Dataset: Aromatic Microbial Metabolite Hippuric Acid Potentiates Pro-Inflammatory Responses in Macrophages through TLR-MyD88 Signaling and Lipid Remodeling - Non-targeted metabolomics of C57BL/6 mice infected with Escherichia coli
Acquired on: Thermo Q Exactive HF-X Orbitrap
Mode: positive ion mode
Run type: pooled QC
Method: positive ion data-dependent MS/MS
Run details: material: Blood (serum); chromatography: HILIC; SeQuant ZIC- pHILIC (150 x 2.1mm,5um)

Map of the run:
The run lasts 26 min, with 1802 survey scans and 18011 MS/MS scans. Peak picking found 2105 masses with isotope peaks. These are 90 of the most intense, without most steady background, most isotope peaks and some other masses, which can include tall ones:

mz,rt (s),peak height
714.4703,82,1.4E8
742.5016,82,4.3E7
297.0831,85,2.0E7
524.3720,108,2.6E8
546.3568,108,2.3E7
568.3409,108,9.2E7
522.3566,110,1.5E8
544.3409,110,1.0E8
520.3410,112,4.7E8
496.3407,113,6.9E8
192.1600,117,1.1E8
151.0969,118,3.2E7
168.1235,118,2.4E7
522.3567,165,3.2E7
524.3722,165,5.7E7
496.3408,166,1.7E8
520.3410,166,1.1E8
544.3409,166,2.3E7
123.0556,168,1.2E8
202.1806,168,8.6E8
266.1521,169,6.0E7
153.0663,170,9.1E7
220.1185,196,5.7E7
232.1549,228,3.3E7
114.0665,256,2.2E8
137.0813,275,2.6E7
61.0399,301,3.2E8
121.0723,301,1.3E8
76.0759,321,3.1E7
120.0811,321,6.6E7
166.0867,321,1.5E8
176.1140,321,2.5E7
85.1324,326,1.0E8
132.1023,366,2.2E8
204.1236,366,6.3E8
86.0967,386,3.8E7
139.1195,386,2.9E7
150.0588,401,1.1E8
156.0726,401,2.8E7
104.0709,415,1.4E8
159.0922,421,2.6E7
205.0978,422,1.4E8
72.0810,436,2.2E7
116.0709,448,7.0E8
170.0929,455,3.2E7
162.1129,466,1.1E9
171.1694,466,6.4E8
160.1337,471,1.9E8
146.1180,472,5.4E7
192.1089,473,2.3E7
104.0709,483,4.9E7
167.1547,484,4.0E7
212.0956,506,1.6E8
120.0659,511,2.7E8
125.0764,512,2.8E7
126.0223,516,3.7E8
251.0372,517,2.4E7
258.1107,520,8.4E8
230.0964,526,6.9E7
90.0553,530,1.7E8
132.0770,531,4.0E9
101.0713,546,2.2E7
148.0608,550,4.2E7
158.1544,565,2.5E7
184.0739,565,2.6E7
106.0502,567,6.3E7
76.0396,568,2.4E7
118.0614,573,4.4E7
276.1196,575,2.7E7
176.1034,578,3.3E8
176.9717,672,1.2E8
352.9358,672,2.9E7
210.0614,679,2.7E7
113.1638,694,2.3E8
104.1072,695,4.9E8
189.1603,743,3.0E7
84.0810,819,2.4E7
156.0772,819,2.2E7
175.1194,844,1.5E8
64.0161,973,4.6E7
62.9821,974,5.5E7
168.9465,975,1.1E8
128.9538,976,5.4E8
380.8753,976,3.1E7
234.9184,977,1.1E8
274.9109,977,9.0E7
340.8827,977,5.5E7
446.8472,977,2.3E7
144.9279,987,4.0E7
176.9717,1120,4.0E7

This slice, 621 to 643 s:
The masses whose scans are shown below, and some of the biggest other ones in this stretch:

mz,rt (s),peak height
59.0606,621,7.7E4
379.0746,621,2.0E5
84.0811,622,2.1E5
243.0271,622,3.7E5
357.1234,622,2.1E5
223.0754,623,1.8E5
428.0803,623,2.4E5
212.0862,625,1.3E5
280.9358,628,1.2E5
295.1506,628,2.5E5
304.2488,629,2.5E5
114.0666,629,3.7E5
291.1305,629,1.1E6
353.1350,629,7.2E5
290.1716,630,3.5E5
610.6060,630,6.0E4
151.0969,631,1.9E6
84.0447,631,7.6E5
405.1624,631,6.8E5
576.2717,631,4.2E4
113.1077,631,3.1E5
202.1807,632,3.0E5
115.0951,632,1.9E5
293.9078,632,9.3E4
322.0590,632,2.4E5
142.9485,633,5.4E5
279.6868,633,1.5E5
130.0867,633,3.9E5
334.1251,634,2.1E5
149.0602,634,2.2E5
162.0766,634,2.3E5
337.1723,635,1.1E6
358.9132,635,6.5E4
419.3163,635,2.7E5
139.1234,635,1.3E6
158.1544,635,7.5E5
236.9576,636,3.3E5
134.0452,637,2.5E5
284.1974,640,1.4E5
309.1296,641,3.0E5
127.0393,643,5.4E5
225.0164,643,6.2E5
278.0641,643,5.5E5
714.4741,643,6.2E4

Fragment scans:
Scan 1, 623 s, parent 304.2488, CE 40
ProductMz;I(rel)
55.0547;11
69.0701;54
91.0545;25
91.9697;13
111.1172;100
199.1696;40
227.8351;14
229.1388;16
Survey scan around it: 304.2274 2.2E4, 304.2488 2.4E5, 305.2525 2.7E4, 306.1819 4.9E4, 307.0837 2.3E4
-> [M+NH4]+ of C16H30O4; probably 2,2,4-Trimethyl-1,3-pentadienol diisobutyrate, CC(C)C(=O)OCC(C)(C)C(OC(=O)C(C)C)C(C)C or a near isomer. Likely class: Carboxylic acids and derivatives.
Chance of each structure for C16H30O4 [M+NH4]+: 0.44 2,2,4-Trimethyl-1,3-pentadienol diisobutyrate, CC(C)C(=O)OCC(C)(C)C(OC(=O)C(C)C)C(C)C; 0.56 other
Peak formulas, by exact mass: 55.0547 C4H7+; 69.0701 C5H9+; 91.0545 C7H7+; 111.1172 C8H15+; 199.1696 C12H23O2+

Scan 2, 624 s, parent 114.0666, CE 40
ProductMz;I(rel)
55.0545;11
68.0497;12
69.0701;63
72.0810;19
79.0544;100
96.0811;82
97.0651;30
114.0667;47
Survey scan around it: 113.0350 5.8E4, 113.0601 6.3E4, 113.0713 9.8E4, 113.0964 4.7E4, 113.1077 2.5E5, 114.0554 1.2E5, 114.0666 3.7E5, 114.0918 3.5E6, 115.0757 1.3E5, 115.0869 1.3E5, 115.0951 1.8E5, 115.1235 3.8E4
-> The ion is C4H8N3O+. This ion alone may not settle the call. The spectrum may be mixed.

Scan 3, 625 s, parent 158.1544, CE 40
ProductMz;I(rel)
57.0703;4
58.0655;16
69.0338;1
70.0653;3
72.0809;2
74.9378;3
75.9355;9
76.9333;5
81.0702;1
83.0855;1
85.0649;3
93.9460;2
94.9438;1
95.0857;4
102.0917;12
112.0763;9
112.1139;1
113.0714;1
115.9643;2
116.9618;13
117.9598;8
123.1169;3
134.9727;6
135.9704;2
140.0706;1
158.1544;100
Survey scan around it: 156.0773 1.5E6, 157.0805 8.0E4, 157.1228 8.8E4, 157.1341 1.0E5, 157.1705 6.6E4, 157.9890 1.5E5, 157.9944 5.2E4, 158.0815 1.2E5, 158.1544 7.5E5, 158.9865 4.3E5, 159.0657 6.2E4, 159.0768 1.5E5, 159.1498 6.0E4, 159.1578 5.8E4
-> Tentative composition C9H20NO+.

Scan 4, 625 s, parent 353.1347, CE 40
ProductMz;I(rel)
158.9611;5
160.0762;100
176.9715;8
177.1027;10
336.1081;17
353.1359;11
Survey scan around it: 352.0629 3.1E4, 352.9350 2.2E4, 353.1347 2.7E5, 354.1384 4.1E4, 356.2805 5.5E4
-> [M+H]+ of C16H20N2O7; a weak lead is Serotonin glucuronide, NCCc1c[nH]c2ccc(OC3OC(C(=O)O)C(O)C(O)C3O)cc12 or something close to it.
Chance of each structure for C16H20N2O7 [M+H]+: 0.21 Serotonin glucuronide, NCCc1c[nH]c2ccc(OC3OC(C(=O)O)C(O)C(O)C3O)cc12; 0.79 other
Peak formulas, by exact mass: 160.0762 C10H10NO+; 177.1027 C10H13N2O+; 336.1081 C16H18NO7+; 353.1359 precursor

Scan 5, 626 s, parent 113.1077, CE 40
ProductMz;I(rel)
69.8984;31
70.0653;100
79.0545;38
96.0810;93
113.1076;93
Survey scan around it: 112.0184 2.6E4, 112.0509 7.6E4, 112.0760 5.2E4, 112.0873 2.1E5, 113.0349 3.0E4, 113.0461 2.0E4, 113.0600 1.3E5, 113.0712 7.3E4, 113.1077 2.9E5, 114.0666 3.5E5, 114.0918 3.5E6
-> Ion C6H13N2+, likely [M+H]+ of C6H12N2; structure open.
Peak formulas, by exact mass: 70.0653 C4H8N+; 96.0810 C6H10N+; 113.1076 precursor

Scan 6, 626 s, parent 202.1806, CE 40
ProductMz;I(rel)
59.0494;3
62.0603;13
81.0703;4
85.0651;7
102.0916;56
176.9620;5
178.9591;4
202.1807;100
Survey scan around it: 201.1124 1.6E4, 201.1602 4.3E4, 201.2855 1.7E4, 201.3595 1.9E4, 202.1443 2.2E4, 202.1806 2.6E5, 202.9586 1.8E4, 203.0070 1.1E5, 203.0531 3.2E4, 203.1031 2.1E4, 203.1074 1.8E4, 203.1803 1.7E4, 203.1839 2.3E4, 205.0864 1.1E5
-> [M+H]+ of C11H23NO2; a weak lead is 4-Hydroxy-1-(2-hydroxyethyl)-2,2,6,6-tetramethylpiperidine, CC1(C)CC(O)CC(C)(C)N1CCO or something close to it. Likely class: Piperidines.
Chance of each structure for C11H23NO2 [M+H]+: 0.38 4-Hydroxy-1-(2-hydroxyethyl)-2,2,6,6-tetramethylpiperidine, CC1(C)CC(O)CC(C)(C)N1CCO; 0.04 1-(2-hydroxyethyl)-2,2,5,6-tetramethylpiperidin-4-ol, CC1C(O)CC(C)(C)N(CCO)C1C; 0.04 1-(2-hydroxyethyl)-2,2,5,5-tetramethylpiperidin-4-ol, CC1(C)CN(CCO)C(C)(C)CC1O; 0.54 other
Peak formulas, by exact mass: 59.0494 C3H7O+; 62.0603 C2H8NO+; 81.0703 C6H9+; 85.0651 C5H9O+; 102.0916 C5H12NO+; 202.1807 precursor

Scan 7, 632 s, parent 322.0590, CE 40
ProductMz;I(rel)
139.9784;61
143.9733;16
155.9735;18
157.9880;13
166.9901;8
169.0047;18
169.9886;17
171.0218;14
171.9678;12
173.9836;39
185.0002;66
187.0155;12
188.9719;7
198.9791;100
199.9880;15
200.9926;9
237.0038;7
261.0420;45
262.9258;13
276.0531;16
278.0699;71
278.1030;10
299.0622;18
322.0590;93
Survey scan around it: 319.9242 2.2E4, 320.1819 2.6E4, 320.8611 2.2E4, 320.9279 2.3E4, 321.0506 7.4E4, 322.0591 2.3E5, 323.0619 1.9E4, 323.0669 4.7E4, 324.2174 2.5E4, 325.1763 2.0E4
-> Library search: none. No confident formula. Mass differences fit CO2 to 278.0699, CH2O2 to 276.0531.

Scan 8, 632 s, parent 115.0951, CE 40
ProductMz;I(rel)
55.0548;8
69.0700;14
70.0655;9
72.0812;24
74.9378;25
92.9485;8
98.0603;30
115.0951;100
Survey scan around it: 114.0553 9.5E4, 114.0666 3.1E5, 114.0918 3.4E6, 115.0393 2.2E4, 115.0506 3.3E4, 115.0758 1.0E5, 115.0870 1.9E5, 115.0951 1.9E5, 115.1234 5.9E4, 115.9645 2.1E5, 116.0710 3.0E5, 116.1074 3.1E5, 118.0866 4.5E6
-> Ion C6H12NO+, likely [M+H]+ of C6H11NO; structure open. The selected precursor is its M+1 isotope peak. The spectrum may be mixed.

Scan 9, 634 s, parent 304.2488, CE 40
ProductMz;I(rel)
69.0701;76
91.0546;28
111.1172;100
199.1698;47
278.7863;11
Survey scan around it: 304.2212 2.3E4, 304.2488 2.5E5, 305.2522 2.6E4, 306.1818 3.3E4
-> The ion is C16H34NO4+.
Peak formulas, by exact mass: 69.0701 C5H9+; 91.0546 C7H7+; 111.1172 C8H15+; 199.1698 C12H23O2+

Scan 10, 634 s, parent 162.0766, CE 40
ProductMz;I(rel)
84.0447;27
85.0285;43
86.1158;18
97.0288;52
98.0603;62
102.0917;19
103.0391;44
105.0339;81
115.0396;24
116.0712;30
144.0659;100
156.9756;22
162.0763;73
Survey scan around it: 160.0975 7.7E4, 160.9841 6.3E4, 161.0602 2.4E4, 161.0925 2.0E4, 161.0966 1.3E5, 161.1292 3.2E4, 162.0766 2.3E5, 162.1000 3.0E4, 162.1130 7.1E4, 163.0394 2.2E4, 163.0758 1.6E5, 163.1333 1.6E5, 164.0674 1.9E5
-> The ion is C6H12NO4+.
Peak formulas, by exact mass: 84.0447 C4H6NO+; 85.0285 C4H5O2+; 97.0288 C5H5O2+; 98.0603 C5H8NO+; 103.0391 C4H7O3+; 115.0396 C5H7O3+; 116.0712 C5H10NO2+; 144.0659 C6H10NO3+; 162.0763 precursor

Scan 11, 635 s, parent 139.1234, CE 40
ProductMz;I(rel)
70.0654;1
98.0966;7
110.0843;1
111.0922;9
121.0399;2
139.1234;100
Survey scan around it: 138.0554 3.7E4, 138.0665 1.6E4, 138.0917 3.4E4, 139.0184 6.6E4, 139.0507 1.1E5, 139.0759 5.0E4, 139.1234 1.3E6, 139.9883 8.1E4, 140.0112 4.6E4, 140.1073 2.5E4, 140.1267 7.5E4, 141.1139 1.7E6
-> The ion is C8H15N2+.
Peak formulas, by exact mass: 70.0654 C4H8N+; 98.0966 C6H12N+; 111.0922 C6H11N2+; 139.1234 precursor

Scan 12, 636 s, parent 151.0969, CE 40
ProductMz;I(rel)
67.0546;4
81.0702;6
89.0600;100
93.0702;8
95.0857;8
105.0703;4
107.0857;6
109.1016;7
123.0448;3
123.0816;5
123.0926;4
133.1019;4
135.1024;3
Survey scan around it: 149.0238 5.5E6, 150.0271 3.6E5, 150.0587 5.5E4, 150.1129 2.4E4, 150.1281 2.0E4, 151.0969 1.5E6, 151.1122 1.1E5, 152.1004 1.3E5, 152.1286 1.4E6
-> Ion C6H15O4+, likely [M+H]+ of C6H14O4; structure open. Likely class: Organooxygen compounds.
Chance of each structure for C6H14O4 [M+H]+: 0.51 Triethylene glycol, OCCOCCOCCO; 0.49 other
Peak formulas, by exact mass: 89.0600 C4H9O2+

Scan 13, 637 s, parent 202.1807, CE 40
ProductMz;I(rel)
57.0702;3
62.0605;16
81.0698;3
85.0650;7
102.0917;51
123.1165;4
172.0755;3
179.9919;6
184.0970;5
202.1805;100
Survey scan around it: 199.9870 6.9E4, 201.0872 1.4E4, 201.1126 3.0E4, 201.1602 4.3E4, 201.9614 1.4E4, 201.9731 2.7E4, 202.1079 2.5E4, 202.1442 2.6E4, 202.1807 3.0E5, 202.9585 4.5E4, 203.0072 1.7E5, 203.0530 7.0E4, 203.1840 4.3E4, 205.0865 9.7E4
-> C11H23NO2, seen as [M+H]+. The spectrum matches 4-Hydroxy-1-(2-hydroxyethyl)-2,2,6,6-tetramethylpiperidine, C1C(O)CC(C)(C)N(CCO)C1(C)C (MSI level 2).
Peak formulas, by exact mass: 62.0605 C2H8NO+; 81.0698 C6H9+; 85.0650 C5H9O+; 102.0917 C5H12NO+; 123.1165 C9H15+; 202.1805 precursor

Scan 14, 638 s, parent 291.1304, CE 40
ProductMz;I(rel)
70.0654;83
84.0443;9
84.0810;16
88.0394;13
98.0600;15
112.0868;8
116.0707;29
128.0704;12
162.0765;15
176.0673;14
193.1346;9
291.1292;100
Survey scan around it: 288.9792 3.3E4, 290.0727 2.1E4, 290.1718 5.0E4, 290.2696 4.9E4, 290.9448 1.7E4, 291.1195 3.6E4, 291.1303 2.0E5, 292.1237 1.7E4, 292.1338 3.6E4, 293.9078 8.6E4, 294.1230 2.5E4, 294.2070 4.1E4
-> [M+H]+ of C10H18N4O6; a weak lead is Argininosuccinic acid, N=C(NCCCC(N)C(=O)O)NC(CC(=O)O)C(=O)O or something close to it. Likely class: Carboxylic acids and derivatives.
Chance of each structure for C10H18N4O6 [M+H]+: 0.50 Argininosuccinic acid, N=C(NCCCC(N)C(=O)O)NC(CC(=O)O)C(=O)O; 0.50 other
Peak formulas, by exact mass: 70.0654 C4H8N+; 84.0443 C4H6NO+; 84.0810 C5H10N+; 88.0394 C3H6NO2+; 98.0600 C5H8NO+; 112.0868 C5H10N3+; 116.0707 C5H10NO2+; 128.0704 C6H10NO2+; 162.0765 C6H12NO4+; 176.0673 C5H10N3O4+; 291.1292 precursor

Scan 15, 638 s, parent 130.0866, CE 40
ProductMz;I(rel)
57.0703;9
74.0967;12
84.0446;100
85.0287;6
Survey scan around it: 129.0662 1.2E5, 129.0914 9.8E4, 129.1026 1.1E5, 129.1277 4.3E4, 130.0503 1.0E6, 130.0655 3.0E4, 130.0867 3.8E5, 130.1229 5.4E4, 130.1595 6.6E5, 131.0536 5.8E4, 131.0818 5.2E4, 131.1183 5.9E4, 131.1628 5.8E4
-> Ion C6H12NO2+, likely [M+H]+ of C6H11NO2; structure open. Likely class: Carboxylic acids and derivatives. The spectrum may be mixed.
Chance of each structure for C6H11NO2 [M+H]+: 0.38 Pipecolic acid, O=C(O)C1CCCCN1; 0.62 other
Peak formulas, by exact mass: 57.0703 C4H9+; 74.0967 C4H12N+; 84.0446 C4H6NO+; 85.0287 C4H5O2+

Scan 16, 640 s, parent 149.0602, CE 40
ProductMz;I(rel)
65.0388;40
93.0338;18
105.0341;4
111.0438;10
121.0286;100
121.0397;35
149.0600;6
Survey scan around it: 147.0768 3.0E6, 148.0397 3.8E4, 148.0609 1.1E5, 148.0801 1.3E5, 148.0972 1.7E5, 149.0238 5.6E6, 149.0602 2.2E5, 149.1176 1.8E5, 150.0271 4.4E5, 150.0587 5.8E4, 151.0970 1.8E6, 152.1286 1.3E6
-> The ion is C9H9O2+.
Chance of each structure for C9H10O3 [M+H-H2O]+: 0.20 Ethyl salicylate, CCOC(=O)c1ccccc1O; 0.03 2-Ethoxybenzoic acid, CCOc1ccccc1C(=O)O; 0.77 other
Peak formulas, by exact mass: 65.0388 C5H5+; 93.0338 C6H5O+; 111.0438 C6H7O2+; 121.0286 C7H5O2+; 149.0600 precursor

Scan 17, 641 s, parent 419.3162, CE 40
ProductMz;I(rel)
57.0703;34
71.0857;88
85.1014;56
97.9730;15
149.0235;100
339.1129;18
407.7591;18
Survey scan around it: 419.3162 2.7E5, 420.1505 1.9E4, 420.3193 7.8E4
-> Ion C26H43O4+, likely [M+H]+ of C26H42O4; structure open. Likely class: Benzene and substituted derivatives.
Peak formulas, by exact mass: 57.0703 C4H9+; 71.0857 C5H11+; 85.1014 C6H13+; 149.0235 C8H5O3+

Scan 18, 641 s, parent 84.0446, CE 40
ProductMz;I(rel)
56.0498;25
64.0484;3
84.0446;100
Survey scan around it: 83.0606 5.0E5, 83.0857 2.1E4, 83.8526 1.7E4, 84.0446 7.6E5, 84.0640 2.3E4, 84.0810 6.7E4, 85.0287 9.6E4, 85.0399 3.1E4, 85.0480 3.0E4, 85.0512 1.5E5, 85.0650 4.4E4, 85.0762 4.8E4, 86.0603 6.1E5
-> The ion is C4H6NO+. May be an in-source fragment.
Peak formulas, by exact mass: 56.0498 C3H6N+; 84.0446 precursor

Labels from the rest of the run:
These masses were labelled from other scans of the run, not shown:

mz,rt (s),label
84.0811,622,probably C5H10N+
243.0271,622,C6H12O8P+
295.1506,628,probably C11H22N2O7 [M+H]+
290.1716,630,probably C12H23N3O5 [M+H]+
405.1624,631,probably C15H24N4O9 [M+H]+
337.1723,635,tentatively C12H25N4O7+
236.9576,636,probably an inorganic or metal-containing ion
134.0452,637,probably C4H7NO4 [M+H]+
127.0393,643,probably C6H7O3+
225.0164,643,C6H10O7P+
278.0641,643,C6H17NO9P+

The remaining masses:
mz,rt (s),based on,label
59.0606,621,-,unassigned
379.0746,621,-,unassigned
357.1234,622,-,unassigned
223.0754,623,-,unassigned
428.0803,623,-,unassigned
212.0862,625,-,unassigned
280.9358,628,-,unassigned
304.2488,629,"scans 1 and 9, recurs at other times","likely 2,2,4-Trimethyl-1,3-pentadienol diisobutyrate or an isomer, C16H30O4 [M+NH4]+, usually a lab contaminant (perhaps background, or a peak's tail)"
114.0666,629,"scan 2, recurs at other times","probably C4H8N3O+ (the spectrum may be mixed) (perhaps background, or a peak's tail)"
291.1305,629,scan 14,"tentatively Argininosuccinic acid or an isomer, C10H18N4O6 [M+H]+"
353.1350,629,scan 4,"tentatively Serotonin glucuronide or an isomer, C16H20N2O7 [M+H]+"
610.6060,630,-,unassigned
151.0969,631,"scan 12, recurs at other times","probably C6H14O4 [M+H]+ (perhaps background, or a peak's tail)"
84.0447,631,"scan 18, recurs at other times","probably C4H6NO+ (perhaps background, or a peak's tail)"
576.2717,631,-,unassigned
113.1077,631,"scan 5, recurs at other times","probably C6H12N2 [M+H]+ (perhaps background, or a peak's tail)"
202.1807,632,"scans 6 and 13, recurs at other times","putatively 4-Hydroxy-1-(2-hydroxyethyl)-2,2,6,6-tetramethylpiperidine, C11H23NO2 [M+H]+, usually a lab contaminant (perhaps background, or a peak's tail)"
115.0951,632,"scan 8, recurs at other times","perhaps an isotope peak of C6H12NO+ (perhaps background, or a peak's tail)"
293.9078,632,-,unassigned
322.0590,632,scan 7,unassigned
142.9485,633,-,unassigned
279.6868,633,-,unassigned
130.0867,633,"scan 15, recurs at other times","probably C6H11NO2 [M+H]+ (the spectrum may be mixed) (perhaps background, or a peak's tail)"
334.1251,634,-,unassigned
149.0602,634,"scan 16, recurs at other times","C9H9O2+ (perhaps background, or a peak's tail)"
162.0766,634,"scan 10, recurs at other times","C6H12NO4+ (perhaps background, or a peak's tail)"
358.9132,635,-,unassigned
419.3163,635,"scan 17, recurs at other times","probably C26H42O4 [M+H]+ (perhaps background, or a peak's tail)"
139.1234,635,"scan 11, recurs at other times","C8H15N2+ (perhaps background, or a peak's tail)"
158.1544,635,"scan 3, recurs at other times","tentatively C9H20NO+ (perhaps background, or a peak's tail)"
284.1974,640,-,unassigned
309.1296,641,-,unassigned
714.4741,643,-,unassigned